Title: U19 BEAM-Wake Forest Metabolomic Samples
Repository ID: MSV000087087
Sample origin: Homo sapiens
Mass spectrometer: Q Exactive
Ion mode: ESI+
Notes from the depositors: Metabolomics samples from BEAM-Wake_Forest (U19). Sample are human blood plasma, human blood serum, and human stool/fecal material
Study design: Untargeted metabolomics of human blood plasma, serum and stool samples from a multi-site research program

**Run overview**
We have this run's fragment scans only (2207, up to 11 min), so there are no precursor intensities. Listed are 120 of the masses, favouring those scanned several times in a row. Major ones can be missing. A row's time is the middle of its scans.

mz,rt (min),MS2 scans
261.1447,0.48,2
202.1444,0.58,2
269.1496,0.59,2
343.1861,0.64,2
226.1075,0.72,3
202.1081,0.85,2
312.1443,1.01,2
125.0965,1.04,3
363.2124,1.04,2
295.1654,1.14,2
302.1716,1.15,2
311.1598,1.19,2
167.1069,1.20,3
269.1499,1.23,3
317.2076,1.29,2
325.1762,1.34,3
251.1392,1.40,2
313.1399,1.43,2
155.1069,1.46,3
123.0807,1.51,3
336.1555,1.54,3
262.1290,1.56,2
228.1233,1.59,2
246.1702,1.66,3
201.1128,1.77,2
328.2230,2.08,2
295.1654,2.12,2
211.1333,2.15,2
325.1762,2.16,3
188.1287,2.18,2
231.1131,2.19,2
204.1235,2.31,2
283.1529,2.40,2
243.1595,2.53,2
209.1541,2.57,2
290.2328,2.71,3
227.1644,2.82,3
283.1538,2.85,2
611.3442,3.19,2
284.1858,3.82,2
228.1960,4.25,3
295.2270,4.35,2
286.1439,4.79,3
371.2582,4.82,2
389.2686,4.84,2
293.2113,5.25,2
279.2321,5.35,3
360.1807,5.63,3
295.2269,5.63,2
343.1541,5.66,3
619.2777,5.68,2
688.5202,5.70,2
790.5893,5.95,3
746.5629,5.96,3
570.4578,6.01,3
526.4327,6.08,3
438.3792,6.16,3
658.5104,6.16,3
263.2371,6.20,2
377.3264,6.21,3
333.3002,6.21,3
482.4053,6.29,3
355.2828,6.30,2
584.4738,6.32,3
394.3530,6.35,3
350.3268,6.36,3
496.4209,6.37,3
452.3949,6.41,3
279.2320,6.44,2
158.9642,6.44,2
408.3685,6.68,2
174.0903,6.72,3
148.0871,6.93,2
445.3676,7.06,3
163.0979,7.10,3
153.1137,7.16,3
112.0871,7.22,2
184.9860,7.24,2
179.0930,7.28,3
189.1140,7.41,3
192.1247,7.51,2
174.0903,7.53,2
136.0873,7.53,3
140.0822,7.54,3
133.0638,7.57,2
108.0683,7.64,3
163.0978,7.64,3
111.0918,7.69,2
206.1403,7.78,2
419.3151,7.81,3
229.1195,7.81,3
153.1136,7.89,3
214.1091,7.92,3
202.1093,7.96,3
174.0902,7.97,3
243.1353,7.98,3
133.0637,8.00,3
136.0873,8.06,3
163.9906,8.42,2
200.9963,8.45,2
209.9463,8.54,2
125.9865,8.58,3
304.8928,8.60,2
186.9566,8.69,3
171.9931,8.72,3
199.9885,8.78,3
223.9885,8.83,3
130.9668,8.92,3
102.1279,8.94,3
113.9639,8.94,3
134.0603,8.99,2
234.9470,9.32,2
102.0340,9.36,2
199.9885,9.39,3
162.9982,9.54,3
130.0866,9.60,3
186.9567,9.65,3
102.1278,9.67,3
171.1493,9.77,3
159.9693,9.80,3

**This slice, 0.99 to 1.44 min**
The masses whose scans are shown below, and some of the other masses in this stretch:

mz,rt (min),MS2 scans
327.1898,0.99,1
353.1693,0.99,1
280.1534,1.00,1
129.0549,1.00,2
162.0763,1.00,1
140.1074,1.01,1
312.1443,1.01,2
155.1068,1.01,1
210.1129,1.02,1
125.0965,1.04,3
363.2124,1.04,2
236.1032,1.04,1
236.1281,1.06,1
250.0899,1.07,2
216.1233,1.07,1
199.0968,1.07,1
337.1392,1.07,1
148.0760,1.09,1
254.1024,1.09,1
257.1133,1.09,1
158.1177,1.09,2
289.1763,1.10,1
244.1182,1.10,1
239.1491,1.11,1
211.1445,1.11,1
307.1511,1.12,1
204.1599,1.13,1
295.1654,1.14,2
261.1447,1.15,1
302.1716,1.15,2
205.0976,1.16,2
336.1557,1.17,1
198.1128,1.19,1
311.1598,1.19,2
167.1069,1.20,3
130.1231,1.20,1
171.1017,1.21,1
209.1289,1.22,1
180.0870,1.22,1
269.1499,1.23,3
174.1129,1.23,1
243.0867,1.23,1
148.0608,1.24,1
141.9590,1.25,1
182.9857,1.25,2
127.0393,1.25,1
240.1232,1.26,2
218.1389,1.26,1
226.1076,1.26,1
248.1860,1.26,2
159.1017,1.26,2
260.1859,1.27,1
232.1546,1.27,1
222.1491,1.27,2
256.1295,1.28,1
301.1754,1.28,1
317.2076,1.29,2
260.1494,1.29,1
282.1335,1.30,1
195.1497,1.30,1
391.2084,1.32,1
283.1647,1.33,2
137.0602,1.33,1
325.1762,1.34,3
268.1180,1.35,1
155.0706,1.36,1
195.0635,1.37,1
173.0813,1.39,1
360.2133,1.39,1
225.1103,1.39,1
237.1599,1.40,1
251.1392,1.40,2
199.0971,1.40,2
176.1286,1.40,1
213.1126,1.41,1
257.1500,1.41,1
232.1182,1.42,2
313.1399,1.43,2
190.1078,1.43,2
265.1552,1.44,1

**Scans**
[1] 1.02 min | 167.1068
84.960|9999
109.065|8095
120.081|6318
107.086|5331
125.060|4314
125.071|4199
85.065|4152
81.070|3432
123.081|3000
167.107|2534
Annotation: Losses from the precursor: C3H6 to 125.060, C2H4O2 to 107.086. By mass alone: 125.071 C6H9N2O+, 125.060 C7H9O2+, 123.081 C8H11O+, 120.081 C8H10N+, 109.065 C7H9O+, 107.086 C8H11+, 85.065 C5H9O+, 81.070 C6H9+.

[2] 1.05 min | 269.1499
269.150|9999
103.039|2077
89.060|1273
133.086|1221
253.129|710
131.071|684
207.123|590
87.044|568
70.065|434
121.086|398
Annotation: Best ion formula, uncertain: C13H21N2O4+.
Peak formulas, by exact mass:
- m/z 269.150 C13H21N2O4+ precursor
- m/z 133.086 C6H13O3+ loss of C7H8N2O
- m/z 131.071 C6H11O3+ loss of C7H10N2O
- m/z 121.086 C5H13O3+ loss of C8H8N2O
- m/z 103.039 C4H7O3+ loss of C9H14N2O
- m/z 89.060 C4H9O2+ loss of C9H12N2O2
- m/z 87.044 C4H7O2+ loss of C9H14N2O2
- m/z 70.065 C4H8N+ loss of C9H13NO4

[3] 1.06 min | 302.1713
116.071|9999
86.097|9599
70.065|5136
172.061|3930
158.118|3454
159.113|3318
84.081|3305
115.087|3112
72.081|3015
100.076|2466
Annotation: Best ion formula, uncertain: C13H24N3O5+. Class: Carboxylic acids and derivatives.
Peak formulas, by exact mass:
- m/z 172.061 C7H10NO4+ loss of C6H14N2O
- m/z 159.113 C7H15N2O2+ loss of C6H9NO3
- m/z 158.118 C8H16NO2+ loss of C5H8N2O3
- m/z 116.071 C5H10NO2+ loss of C8H14N2O3
- m/z 115.087 C5H11N2O+ loss of C8H13NO4
- m/z 100.076 C5H10NO+
- m/z 86.097 C5H12N+
- m/z 84.081 C5H10N+
- m/z 72.081 C4H10N+
- m/z 70.065 C4H8N+
Chance of each structure for C13H23N3O5 [M+H]+:
- Ser-Val-Pro, CC(C)C(NC(=O)C(N)CO)C(=O)N1CCCC1C(=O)O: 0.14
- Val-Ser-Pro, CC(C)C(N)C(=O)NC(CO)C(=O)N1CCCC1C(=O)O: 0.07
- other: 0.79

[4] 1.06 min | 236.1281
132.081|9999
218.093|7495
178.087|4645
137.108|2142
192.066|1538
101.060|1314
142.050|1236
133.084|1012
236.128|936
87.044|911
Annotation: [M+H]+ of C13H17NO3; best candidate, uncertain: 2-(3-oxobutylamino)-3-phenylpropanoic acid, CC(=O)CCNC(Cc1ccccc1)C(=O)O. Class: Carboxylic acids and derivatives.
Peak formulas, by exact mass:
- m/z 236.128 C13H18NO3+ precursor
- m/z 192.066 C10H10NO3+ loss of C3H8
- m/z 178.087 C10H12NO2+ loss of C3H6O
- m/z 142.050 C6H8NO3+ loss of C7H10
- m/z 132.081 C9H10N+ loss of C4H8O3
- m/z 101.060 C5H9O2+ loss of C8H9NO
- m/z 87.044 C4H7O2+ loss of C9H11NO
Chance of each structure for C13H17NO3 [M+H]+:
- 2-(3-oxobutylamino)-3-phenylpropanoic acid, CC(=O)CCNC(Cc1ccccc1)C(=O)O: 0.52
- other: 0.48

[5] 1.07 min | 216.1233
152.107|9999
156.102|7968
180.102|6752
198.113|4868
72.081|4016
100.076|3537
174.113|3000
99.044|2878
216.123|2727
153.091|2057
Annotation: [M+H]+ of C10H17NO4; best candidate, uncertain: 3-methyl-2-(4-oxopentanoylamino)butanoic acid, CC(=O)CCC(=O)NC(C(=O)O)C(C)C.
Peak formulas, by exact mass:
- m/z 216.123 C10H18NO4+ precursor
- m/z 198.113 C10H16NO3+ loss of H2O
- m/z 180.102 C10H14NO2+ loss of 2 H2O
- m/z 174.113 C8H16NO3+ loss of C2H2O
- m/z 156.102 C8H14NO2+ loss of C2H4O2
- m/z 153.091 C9H13O2+ loss of CH5NO2
- m/z 152.107 C9H14NO+ loss of CH2O2 + H2O
- m/z 100.076 C5H10NO+ loss of C5H8O3
- m/z 99.044 C5H7O2+ loss of C5H11NO2
- m/z 72.081 C4H10N+ loss of C6H8O4
Chance of each structure for C10H17NO4 [M+H]+:
- 3-methyl-2-(4-oxopentanoylamino)butanoic acid, CC(=O)CCC(=O)NC(C(=O)O)C(C)C: 0.63
- other: 0.37

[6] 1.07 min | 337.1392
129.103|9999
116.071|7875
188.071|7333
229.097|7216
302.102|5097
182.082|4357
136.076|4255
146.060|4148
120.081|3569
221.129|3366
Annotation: Likely formula C16H20N2O6 ([M+H]+, ion C16H21N2O6+). A better scan would help confirm this.
Peak formulas, by exact mass:
- m/z 302.102 C16H16NO5+ loss of H2O + NH3
- m/z 229.097 C13H13N2O2+ loss of C3H8O4
- m/z 221.129 C12H17N2O2+ loss of C4H4O4
- m/z 188.071 C11H10NO2+ loss of C5H11NO4
- m/z 182.082 C9H12NO3+ loss of C7H9NO3
- m/z 146.060 C9H8NO+ loss of C7H13NO5
- m/z 136.076 C8H10NO+
- m/z 129.103 C6H13N2O+
- m/z 120.081 C8H10N+
- m/z 116.071 C5H10NO2+
Chance of each structure for C16H20N2O6 [M+H]+:
- NC(Cc1cn(C2OCC(O)C(O)C2O)c2ccccc12)C(=O)O: 0.07
- NC(Cc1c(C2OCC(O)C(O)C2O)[nH]c2ccccc12)C(=O)O: 0.06
- NC(Cc1cn(C2OC(CO)C(O)C2O)c2ccccc12)C(=O)O (in silico): 0.04
- O=C(O)C1Cc2c([nH]c3ccccc23)C(C(O)C(O)C(O)CO)N1: 0.04
- other: 0.79

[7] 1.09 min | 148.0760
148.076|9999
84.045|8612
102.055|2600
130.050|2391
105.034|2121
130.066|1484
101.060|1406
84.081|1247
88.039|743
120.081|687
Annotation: Likely formula C9H9NO ([M+H]+, ion C9H10NO+).
Peak formulas, by exact mass:
- m/z 148.076 C9H10NO+ precursor
- m/z 130.066 C9H8N+ loss of H2O
- m/z 120.081 C8H10N+ loss of CO
- m/z 105.034 C7H5O+ loss of C2H5N
- m/z 84.045 C4H6NO+ loss of C5H4
Chance of each structure for C9H9NO [M+H]+:
- 3-methyl-2-oxindole, CC1C(O)=Nc2ccccc21: 0.13
- other: 0.87

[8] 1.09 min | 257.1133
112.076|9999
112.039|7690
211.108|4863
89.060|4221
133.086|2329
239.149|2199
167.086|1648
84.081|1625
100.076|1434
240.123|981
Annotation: Likely formula C11H16N2O5 ([M+H]+, ion C11H17N2O5+). Class: Carboxylic acids and derivatives.
Peak formulas, by exact mass:
- m/z 211.108 C10H15N2O3+ loss of CH2O2
- m/z 133.086 C6H13O3+ loss of C5H4N2O2
- m/z 112.076 C6H10NO+ loss of C5H7NO4
- m/z 112.039 C5H6NO2+ loss of C6H11NO3
- m/z 100.076 C5H10NO+ loss of C6H7NO4
- m/z 89.060 C4H9O2+ loss of C7H8N2O3
- m/z 84.081 C5H10N+ loss of C6H7NO5

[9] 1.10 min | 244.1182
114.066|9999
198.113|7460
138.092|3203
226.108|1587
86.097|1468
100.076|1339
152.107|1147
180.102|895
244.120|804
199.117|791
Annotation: Likely formula C11H17NO5 ([M+H]+, ion C11H18NO5+). Class: Carboxylic acids and derivatives.
Peak formulas, by exact mass:
- m/z 244.120 C11H18NO5+ precursor
- m/z 226.108 C11H16NO4+ loss of H2O
- m/z 198.113 C10H16NO3+ loss of CH2O2
- m/z 180.102 C10H14NO2+ loss of CH2O2 + H2O
- m/z 152.107 C9H14NO+ loss of C2H4O4
- m/z 138.092 C8H12NO+ loss of C3H6O4
- m/z 100.076 C5H10NO+ loss of C6H8O4
- m/z 86.097 C5H12N+ loss of C6H6O5
Chance of each structure for C11H17NO5 [M+H]+:
- CC(C)C(NC(=O)CC=CCC(=O)O)C(=O)O (in silico): 0.14
- other: 0.86

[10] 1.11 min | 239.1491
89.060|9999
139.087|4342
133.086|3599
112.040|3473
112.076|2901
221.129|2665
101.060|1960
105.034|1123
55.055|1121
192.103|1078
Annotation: By mass alone: 139.087 C7H11N2O+, 133.086 C6H13O3+, 112.076 C6H10NO+, 112.040 C5H6NO2+, 89.060 C4H9O2+.

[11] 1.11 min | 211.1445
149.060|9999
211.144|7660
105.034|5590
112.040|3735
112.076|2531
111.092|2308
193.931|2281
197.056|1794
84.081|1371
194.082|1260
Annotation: Best ion formula, uncertain: C11H19N2O2+.
Peak formulas, by exact mass:
- m/z 211.144 C11H19N2O2+ precursor
- m/z 112.076 C6H10NO+ loss of C5H9NO
- m/z 112.040 C5H6NO2+ loss of C6H13N
- m/z 111.092 C6H11N2+ loss of C5H8O2
- m/z 105.034 C7H5O+
- m/z 84.081 C5H10N+ loss of C6H9NO2

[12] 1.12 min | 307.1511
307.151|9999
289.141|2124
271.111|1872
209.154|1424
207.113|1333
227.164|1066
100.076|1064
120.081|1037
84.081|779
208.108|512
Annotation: Losses from the precursor: H2O to 289.141. By mass alone: 100.076 C5H10NO+, 84.081 C5H10N+.

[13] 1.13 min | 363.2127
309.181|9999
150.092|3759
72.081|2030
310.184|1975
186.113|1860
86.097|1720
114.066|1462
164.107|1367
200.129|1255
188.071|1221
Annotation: Likely formula C16H30N2O7 ([M+H]+, ion C16H31N2O7+).
Peak formulas, by exact mass:
- m/z 309.181 C16H25N2O4+ loss of 3 H2O
- m/z 200.129 C10H18NO3+ loss of C6H13NO4
- m/z 188.071 C11H10NO2+
- m/z 186.113 C9H16NO3+ loss of C7H15NO4
- m/z 164.107 C10H14NO+
- m/z 150.092 C9H12NO+
- m/z 86.097 C5H12N+
- m/z 72.081 C4H10N+

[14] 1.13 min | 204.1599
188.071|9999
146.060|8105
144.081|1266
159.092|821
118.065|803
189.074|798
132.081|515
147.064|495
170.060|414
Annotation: No annotation.

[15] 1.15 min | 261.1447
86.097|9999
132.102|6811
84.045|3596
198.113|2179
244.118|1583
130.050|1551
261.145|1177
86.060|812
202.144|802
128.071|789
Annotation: Formula C11H20N2O5, ion [M+H]+. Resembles gamma-Glutamylleucine (CC(C)CC(NC(=O)CCC(N)C(=O)O)C(=O)O) but not peak for peak; possibly an isomer. (Carboxylic acids and derivatives).
Peak formulas, by exact mass:
- m/z 261.145 C11H21N2O5+ precursor
- m/z 244.118 C11H18NO5+ loss of NH3
- m/z 198.113 C10H16NO3+ loss of CH5NO2
- m/z 132.102 C6H14NO2+ loss of C5H7NO3
- m/z 130.050 C5H8NO3+ loss of C6H13NO2
- m/z 86.097 C5H12N+ loss of C6H9NO5
- m/z 86.060 C4H8NO+ loss of C7H13NO4
- m/z 84.045 C4H6NO+ loss of C7H15NO4

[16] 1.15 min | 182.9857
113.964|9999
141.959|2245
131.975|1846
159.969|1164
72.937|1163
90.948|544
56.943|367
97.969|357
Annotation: Reads as inorganic or metal-containing ion.

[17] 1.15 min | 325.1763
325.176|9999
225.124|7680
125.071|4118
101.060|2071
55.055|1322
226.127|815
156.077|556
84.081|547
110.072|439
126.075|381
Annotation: Likely formula C16H24N2O5 ([M+H]+, ion C16H25N2O5+). A better scan would help confirm this.
Peak formulas, by exact mass:
- m/z 325.176 C16H25N2O5+ precursor
- m/z 225.124 C11H17N2O3+ loss of C5H8O2
- m/z 125.071 C6H9N2O+
- m/z 101.060 C5H9O2+
- m/z 84.081 C5H10N+
- m/z 55.055 C4H7+

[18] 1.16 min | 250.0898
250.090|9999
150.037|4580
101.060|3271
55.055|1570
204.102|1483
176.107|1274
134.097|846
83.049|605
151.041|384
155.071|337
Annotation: Likely formula C13H16NO2S ([M]+, ion C13H16NO2S+).
Peak formulas, by exact mass:
- m/z 250.090 C13H16NO2S+ precursor
- m/z 204.102 C12H14NO2+ loss of CH2S
- m/z 176.107 C11H14NO+ loss of C2H2OS
- m/z 150.037 C8H8NS+ loss of C5H8O2
- m/z 134.097 C9H12N+ loss of C4H4O2S
- m/z 101.060 C5H9O2+ loss of C8H7NS
- m/z 83.049 C5H7O+ loss of C8H9NOS
- m/z 55.055 C4H7+ loss of C9H9NO2S
Chance of each structure for C13H16NO2S [M]+:
- 5-(2-methyl-1,3-benzothiazol-3-ium-3-yl)pentanoic acid, Cc1sc2ccccc2[n+]1CCCCC(=O)O: 0.48
- other: 0.52

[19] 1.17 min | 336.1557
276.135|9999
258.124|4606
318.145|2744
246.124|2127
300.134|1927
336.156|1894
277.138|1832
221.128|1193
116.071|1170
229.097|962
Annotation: Likely formula C16H21N3O5 ([M+H]+, ion C16H22N3O5+).
Peak formulas, by exact mass:
- m/z 336.156 C16H22N3O5+ precursor
- m/z 318.145 C16H20N3O4+ loss of H2O
- m/z 300.134 C16H18N3O3+ loss of 2 H2O
- m/z 276.135 C14H18N3O3+ loss of C2H4O2
- m/z 258.124 C14H16N3O2+ loss of C2H6O3
- m/z 246.124 C13H16N3O2+ loss of C3H6O3
- m/z 229.097 C13H13N2O2+ loss of C3H9NO3
- m/z 221.128 C12H17N2O2+ loss of C4H5NO3
- m/z 116.071 C5H10NO2+

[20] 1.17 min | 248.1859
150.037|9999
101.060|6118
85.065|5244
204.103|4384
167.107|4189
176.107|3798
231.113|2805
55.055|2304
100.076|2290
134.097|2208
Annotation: Best ion formula, uncertain: C12H26NO4+.
Peak formulas, by exact mass:
- m/z 167.107 C10H15O2+
- m/z 101.060 C5H9O2+ loss of C7H17NO2
- m/z 85.065 C5H9O+ loss of C7H17NO3
- m/z 55.055 C4H7+ loss of C8H19NO4

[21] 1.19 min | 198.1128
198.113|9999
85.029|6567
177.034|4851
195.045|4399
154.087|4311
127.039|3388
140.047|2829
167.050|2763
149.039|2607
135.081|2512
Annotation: By mass alone: 154.087 C8H12NO2+, 135.081 C9H11O+, 127.039 C6H7O3+, 85.029 C4H5O2+.

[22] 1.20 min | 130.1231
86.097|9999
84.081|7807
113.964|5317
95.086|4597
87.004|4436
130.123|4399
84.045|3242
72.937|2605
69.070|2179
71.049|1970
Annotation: Best ion formula, uncertain: C7H16NO+.
Peak formulas, by exact mass:
- m/z 130.123 C7H16NO+ precursor
- m/z 95.086 C7H11+ loss of H2O + NH3
- m/z 86.097 C5H12N+ loss of C2H4O
- m/z 84.081 C5H10N+ loss of C2H6O
- m/z 71.049 C4H7O+ loss of C3H9N
- m/z 69.070 C5H9+ loss of C2H7NO

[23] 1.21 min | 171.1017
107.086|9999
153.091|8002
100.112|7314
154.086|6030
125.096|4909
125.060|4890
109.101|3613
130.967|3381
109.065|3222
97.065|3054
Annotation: Losses from the precursor: H2O to 153.091, CH2O2 to 125.096, C2H6O to 125.060, CH2O2 + H2O to 107.086. By mass alone: 153.091 C9H13O2+, 125.096 C8H13O+, 125.060 C7H9O2+, 109.101 C8H13+, 109.065 C7H9O+, 107.086 C8H11+, 97.065 C6H9O+.

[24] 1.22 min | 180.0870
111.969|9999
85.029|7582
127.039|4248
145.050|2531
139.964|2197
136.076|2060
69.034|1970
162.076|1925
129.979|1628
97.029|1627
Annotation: Likely formula C6H10O5 ([M+NH4]+, ion C6H14NO5+).
Peak formulas, by exact mass:
- m/z 162.076 C6H12NO4+ loss of H2O
- m/z 145.050 C6H9O4+ loss of H2O + NH3
- m/z 127.039 C6H7O3+ loss of 2 H2O + NH3
- m/z 97.029 C5H5O2+
- m/z 85.029 C4H5O2+
- m/z 69.034 C4H5O+
Chance of each structure for C6H10O5 [M+NH4]+:
- 1,6-anhydro-b-glucose, OC1C2COC(O2)C(O)C1O: 0.13
- 3,6-anhydro-galactose, OC1OC2COC(C1O)C2O: 0.05
- 3-Deoxyglucosone, O=CC(=O)CC(O)C(O)CO: 0.04
- 2,5-Anhydro-mannose, O=CC1OC(CO)C(O)C1O: 0.04
- O=CC(O)C(O)C1OC1CO: 0.03
- other: 0.71

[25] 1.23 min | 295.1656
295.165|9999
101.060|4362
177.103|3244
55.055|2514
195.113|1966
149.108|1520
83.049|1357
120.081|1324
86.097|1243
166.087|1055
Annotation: Likely formula C15H22N2O4 ([M+H]+, ion C15H23N2O4+). Class: Carboxylic acids and derivatives. A better scan would help confirm this.
Peak formulas, by exact mass:
- m/z 295.165 C15H23N2O4+ precursor
- m/z 195.113 C10H15N2O2+ loss of C5H8O2
- m/z 177.103 C10H13N2O+ loss of C5H10O3
- m/z 166.087 C9H12NO2+ loss of C6H11NO2
- m/z 149.108 C9H13N2+ loss of C6H10O4
- m/z 120.081 C8H10N+ loss of C7H13NO4
- m/z 101.060 C5H9O2+ loss of C10H14N2O2
- m/z 86.097 C5H12N+
- m/z 83.049 C5H7O+
- m/z 55.055 C4H7+
Chance of each structure for C15H22N2O4 [M+H]+:
- H-Leu-Tyr-OH, CC(C)CC(N)C(=O)NC(Cc1ccc(O)cc1)C(=O)O: 0.15
- Ile-Tyr, CCC(C)C(N)C(=O)NC(Cc1ccc(O)cc1)C(=O)O: 0.09
- other: 0.76

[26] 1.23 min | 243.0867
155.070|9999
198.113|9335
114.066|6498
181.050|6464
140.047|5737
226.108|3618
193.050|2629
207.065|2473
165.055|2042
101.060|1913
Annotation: [M+H]+ of C11H14O6; a weak lead is 2,3-dihydroxy-1-(4-hydroxy-3,5-dimethoxyphenyl)propan-1-one, COc1cc(C(=O)C(O)CO)cc(OC)c1O or something close to it. Class: Organooxygen compounds.
Peak formulas, by exact mass:
- m/z 207.065 C11H11O4+ loss of 2 H2O
- m/z 193.050 C10H9O4+
- m/z 181.050 C9H9O4+ loss of C2H6O2
- m/z 165.055 C9H9O3+ loss of C2H6O3
- m/z 155.070 C8H11O3+ loss of C3H4O3
- m/z 140.047 C7H8O3+•
- m/z 101.060 C5H9O2+ loss of C6H6O4
Chance of each structure for C11H14O6 [M+H]+:
- 2,3-dihydroxy-1-(4-hydroxy-3,5-dimethoxyphenyl)propan-1-one, COc1cc(C(=O)C(O)CO)cc(OC)c1O: 0.42
- other: 0.58

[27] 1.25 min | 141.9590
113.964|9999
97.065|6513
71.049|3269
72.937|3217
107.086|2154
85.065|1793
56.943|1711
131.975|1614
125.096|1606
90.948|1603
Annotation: Reads as iron adduct ion (FeC3H4NO2+).

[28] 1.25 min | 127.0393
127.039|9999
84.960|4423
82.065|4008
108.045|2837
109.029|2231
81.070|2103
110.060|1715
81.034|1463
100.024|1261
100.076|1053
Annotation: Best ion formula, uncertain: C6H7O3+. A better scan would help confirm this.

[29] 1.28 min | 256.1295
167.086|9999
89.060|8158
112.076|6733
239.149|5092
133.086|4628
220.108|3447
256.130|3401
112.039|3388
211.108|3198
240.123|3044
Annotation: Best ion formula, uncertain: C11H18N3O4+.
Peak formulas, by exact mass:
- m/z 256.130 C11H18N3O4+ precursor
- m/z 220.108 C11H14N3O2+ loss of 2 H2O
- m/z 211.108 C10H15N2O3+ loss of CH3NO
- m/z 133.086 C6H13O3+ loss of C5H5N3O
- m/z 112.076 C6H10NO+ loss of C5H8N2O3
- m/z 112.039 C5H6NO2+ loss of C6H12N2O2
- m/z 89.060 C4H9O2+ loss of C7H9N3O2

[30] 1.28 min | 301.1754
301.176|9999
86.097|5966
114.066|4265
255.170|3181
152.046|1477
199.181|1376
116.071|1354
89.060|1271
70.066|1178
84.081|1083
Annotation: Likely formula C14H24N2O5 ([M+H]+, ion C14H25N2O5+).
Peak formulas, by exact mass:
- m/z 301.176 C14H25N2O5+ precursor
- m/z 255.170 C13H23N2O3+ loss of CH2O2
- m/z 199.181 C11H23N2O+ loss of C3H2O4
- m/z 89.060 C4H9O2+
- m/z 86.097 C5H12N+
- m/z 84.081 C5H10N+
- m/z 70.066 C4H8N+

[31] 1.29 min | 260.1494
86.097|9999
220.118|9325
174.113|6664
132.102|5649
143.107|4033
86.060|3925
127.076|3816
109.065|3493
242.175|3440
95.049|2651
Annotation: Best ion formula, uncertain: C12H22NO5+. Class: Carboxylic acids and derivatives.
Peak formulas, by exact mass:
- m/z 220.118 C9H18NO5+ loss of C3H4
- m/z 174.113 C8H16NO3+ loss of C4H6O2
- m/z 143.107 C8H15O2+ loss of C4H7NO3
- m/z 132.102 C6H14NO2+ loss of C6H8O3
- m/z 127.076 C7H11O2+ loss of C5H11NO3
- m/z 109.065 C7H9O+ loss of C5H13NO4
- m/z 95.049 C6H7O+ loss of C6H15NO4
- m/z 86.097 C5H12N+ loss of C7H10O5
- m/z 86.060 C4H8NO+ loss of C8H14O4

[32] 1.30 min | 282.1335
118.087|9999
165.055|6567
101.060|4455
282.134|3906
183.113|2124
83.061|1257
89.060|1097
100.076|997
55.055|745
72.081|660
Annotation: Best ion formula, uncertain: C14H20NO5+.
Peak formulas, by exact mass:
- m/z 282.134 C14H20NO5+ precursor
- m/z 165.055 C9H9O3+ loss of C5H11NO2
- m/z 118.087 C5H12NO2+ loss of C9H8O3
- m/z 101.060 C5H9O2+ loss of C9H11NO3
- m/z 100.076 C5H10NO+ loss of C9H10O4
- m/z 89.060 C4H9O2+ loss of C10H11NO3
- m/z 72.081 C4H10N+
- m/z 55.055 C4H7+

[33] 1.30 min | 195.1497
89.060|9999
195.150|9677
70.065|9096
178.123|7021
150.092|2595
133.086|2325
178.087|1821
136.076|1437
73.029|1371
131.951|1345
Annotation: Best ion formula, uncertain: C11H19N2O+. This spectrum alone may not be enough to confirm it.
Peak formulas, by exact mass:
- m/z 195.150 C11H19N2O+ precursor
- m/z 178.123 C11H16NO+ loss of NH3
- m/z 150.092 C9H12NO+ loss of C2H7N
- m/z 136.076 C8H10NO+ loss of C3H9N
- m/z 70.065 C4H8N+ loss of C7H11NO

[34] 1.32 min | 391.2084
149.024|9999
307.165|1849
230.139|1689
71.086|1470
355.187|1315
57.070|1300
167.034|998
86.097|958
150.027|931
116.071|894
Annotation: Likely formula C17H30N2O8 ([M+H]+, ion C17H31N2O8+). A better scan would help confirm this.
Peak formulas, by exact mass:
- m/z 355.187 C17H27N2O6+ loss of 2 H2O
- m/z 307.165 C16H23N2O4+
- m/z 230.139 C11H20NO4+ loss of C6H11NO4
- m/z 167.034 C8H7O4+
- m/z 149.024 C8H5O3+
- m/z 116.071 C5H10NO2+
- m/z 86.097 C5H12N+
- m/z 71.086 C5H11+
- m/z 57.070 C4H9+

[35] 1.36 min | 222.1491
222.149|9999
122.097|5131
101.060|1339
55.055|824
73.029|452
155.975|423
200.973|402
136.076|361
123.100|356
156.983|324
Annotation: Composition C13H20NO2+; not identified further.
Peak formulas, by exact mass:
- m/z 222.149 C13H20NO2+ precursor
- m/z 136.076 C8H10NO+ loss of C5H10O
- m/z 122.097 C8H12N+ loss of C5H8O2
- m/z 101.060 C5H9O2+ loss of C8H11N
- m/z 73.029 C3H5O2+ loss of C10H15N
- m/z 55.055 C4H7+ loss of C9H13NO2

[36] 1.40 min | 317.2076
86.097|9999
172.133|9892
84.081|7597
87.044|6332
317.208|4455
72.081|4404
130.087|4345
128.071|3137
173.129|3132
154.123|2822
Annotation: Likely formula C15H28N2O5 ([M+H]+, ion C15H29N2O5+). Class: Carboxylic acids and derivatives.
Peak formulas, by exact mass:
- m/z 317.208 C15H29N2O5+ precursor
- m/z 173.129 C8H17N2O2+ loss of C7H12O3
- m/z 172.133 C9H18NO2+ loss of C6H11NO3
- m/z 154.123 C9H16NO+ loss of C6H13NO4
- m/z 130.087 C6H12NO2+ loss of C9H17NO3
- m/z 128.071 C6H10NO2+ loss of C9H19NO3
- m/z 87.044 C4H7O2+
- m/z 86.097 C5H12N+
- m/z 84.081 C5H10N+
- m/z 72.081 C4H10N+

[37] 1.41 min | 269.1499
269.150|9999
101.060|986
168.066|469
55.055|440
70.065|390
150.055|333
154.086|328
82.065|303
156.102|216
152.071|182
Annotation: Best ion formula, uncertain: C13H21N2O4+.
Peak formulas, by exact mass:
- m/z 269.150 C13H21N2O4+ precursor
- m/z 168.066 C8H10NO3+ loss of C5H11NO
- m/z 156.102 C8H14NO2+ loss of C5H7NO2
- m/z 154.086 C8H12NO2+ loss of C5H9NO2
- m/z 152.071 C8H10NO2+ loss of C5H11NO2
- m/z 150.055 C8H8NO2+ loss of C5H13NO2
- m/z 101.060 C5H9O2+ loss of C8H12N2O2
- m/z 82.065 C5H8N+ loss of C8H13NO4
- m/z 70.065 C4H8N+ loss of C9H13NO4
- m/z 55.055 C4H7+

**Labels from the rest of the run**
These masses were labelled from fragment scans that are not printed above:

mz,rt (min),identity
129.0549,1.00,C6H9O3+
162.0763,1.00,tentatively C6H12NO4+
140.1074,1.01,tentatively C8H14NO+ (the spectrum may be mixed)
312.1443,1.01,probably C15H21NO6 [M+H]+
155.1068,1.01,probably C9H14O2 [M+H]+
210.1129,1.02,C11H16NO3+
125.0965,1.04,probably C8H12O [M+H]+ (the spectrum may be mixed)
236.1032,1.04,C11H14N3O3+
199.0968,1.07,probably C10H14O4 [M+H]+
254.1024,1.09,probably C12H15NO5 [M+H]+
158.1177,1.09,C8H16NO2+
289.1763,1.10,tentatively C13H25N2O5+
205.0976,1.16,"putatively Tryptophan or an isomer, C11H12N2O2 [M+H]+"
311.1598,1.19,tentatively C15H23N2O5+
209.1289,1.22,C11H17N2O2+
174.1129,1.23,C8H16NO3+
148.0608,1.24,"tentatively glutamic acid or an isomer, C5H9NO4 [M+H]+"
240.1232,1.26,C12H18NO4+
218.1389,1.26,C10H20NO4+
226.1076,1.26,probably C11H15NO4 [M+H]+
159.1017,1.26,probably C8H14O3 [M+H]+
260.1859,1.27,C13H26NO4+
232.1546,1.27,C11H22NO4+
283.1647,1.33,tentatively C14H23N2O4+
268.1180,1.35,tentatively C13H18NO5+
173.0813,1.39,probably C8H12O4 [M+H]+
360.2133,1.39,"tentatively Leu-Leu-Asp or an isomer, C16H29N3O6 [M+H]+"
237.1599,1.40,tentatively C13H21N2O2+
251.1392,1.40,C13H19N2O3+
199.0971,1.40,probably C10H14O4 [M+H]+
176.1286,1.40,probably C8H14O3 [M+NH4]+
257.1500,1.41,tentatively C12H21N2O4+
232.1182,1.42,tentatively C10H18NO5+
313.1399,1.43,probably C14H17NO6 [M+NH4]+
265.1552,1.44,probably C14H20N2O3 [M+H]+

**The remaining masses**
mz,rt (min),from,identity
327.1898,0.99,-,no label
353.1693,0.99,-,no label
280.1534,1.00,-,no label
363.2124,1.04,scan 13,probably C16H30N2O7 [M+H]+
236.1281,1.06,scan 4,"tentatively 2-(3-oxobutylamino)-3-phenylpropanoic acid, C13H17NO3 [M+H]+"
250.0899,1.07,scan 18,probably C13H16NO2S [M]+
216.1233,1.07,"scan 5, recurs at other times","tentatively 3-methyl-2-(4-oxopentanoylamino)butanoic acid, C10H17NO4 [M+H]+ (perhaps background, or a peak's tail)"
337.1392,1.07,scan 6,probably C16H20N2O6 [M+H]+
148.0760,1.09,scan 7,probably C9H9NO [M+H]+
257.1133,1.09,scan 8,probably C11H16N2O5 [M+H]+
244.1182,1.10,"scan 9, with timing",probably [M+H-NH3]+ of the molecule that gives 261.1447 (tentatively gamma-Glutamylleucine or an isomer)
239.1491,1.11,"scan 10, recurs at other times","no label (perhaps background, or a peak's tail)"
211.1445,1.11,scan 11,tentatively C11H19N2O2+
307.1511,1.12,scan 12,no label
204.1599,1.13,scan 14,no label
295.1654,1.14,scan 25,probably C15H22N2O4 [M+H]+
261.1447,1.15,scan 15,"tentatively gamma-Glutamylleucine or an isomer, C11H20N2O5 [M+H]+"
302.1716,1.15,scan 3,tentatively C13H24N3O5+
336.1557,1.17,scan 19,probably C16H21N3O5 [M+H]+
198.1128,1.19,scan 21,no label
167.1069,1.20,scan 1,no label
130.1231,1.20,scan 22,tentatively C7H16NO+
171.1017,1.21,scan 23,no label
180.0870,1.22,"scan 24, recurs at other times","probably C6H10O5 [M+NH4]+ (perhaps background, or a peak's tail)"
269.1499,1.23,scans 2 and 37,tentatively C13H21N2O4+
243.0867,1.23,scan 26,"tentatively 2,3-dihydroxy-1-(4-hydroxy-3,5-dimethoxyphenyl)propan-1-one or an isomer, C11H14O6 [M+H]+"
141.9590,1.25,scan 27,probably an iron adduct ion
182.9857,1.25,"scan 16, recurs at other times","probably an inorganic or metal-containing ion (perhaps background, or a peak's tail)"
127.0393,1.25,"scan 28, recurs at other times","tentatively C6H7O3+ (perhaps background, or a peak's tail)"
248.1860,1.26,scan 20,tentatively C12H26NO4+
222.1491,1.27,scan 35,C13H20NO2+
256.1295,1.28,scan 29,tentatively C11H18N3O4+
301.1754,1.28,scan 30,probably C14H24N2O5 [M+H]+
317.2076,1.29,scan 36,probably C15H28N2O5 [M+H]+
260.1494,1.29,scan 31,tentatively C12H22NO5+
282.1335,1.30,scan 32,tentatively C14H20NO5+
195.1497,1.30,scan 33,tentatively C11H19N2O+
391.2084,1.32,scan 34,probably C17H30N2O8 [M+H]+
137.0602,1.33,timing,probably [M+H-2H2O]+ of the molecule that gives 173.0813 (C8H12O4)
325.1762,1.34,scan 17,probably C16H24N2O5 [M+H]+
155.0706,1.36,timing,probably [M+H-H2O]+ of the molecule that gives 173.0813 (C8H12O4)
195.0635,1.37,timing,probably [M+Na]+ of the molecule that gives 173.0813 (C8H12O4)
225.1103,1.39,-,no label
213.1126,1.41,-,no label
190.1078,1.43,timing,probably [M+NH4]+ of the molecule that gives 173.0813 (C8H12O4)

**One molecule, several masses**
- At 1.15 min, 2 masses probably come from one molecule, tentatively gamma-Glutamylleucine or an isomer (C11H20N2O5): 261.1447 [M+H]+ and 244.1182 [M+H-NH3]+.
- At 1.39 min, 5 masses probably come from one molecule, C8H12O4: 173.0813 [M+H]+, 195.0635 [M+Na]+, 190.1078 [M+NH4]+, 155.0706 [M+H-H2O]+ and 137.0602 [M+H-2H2O]+.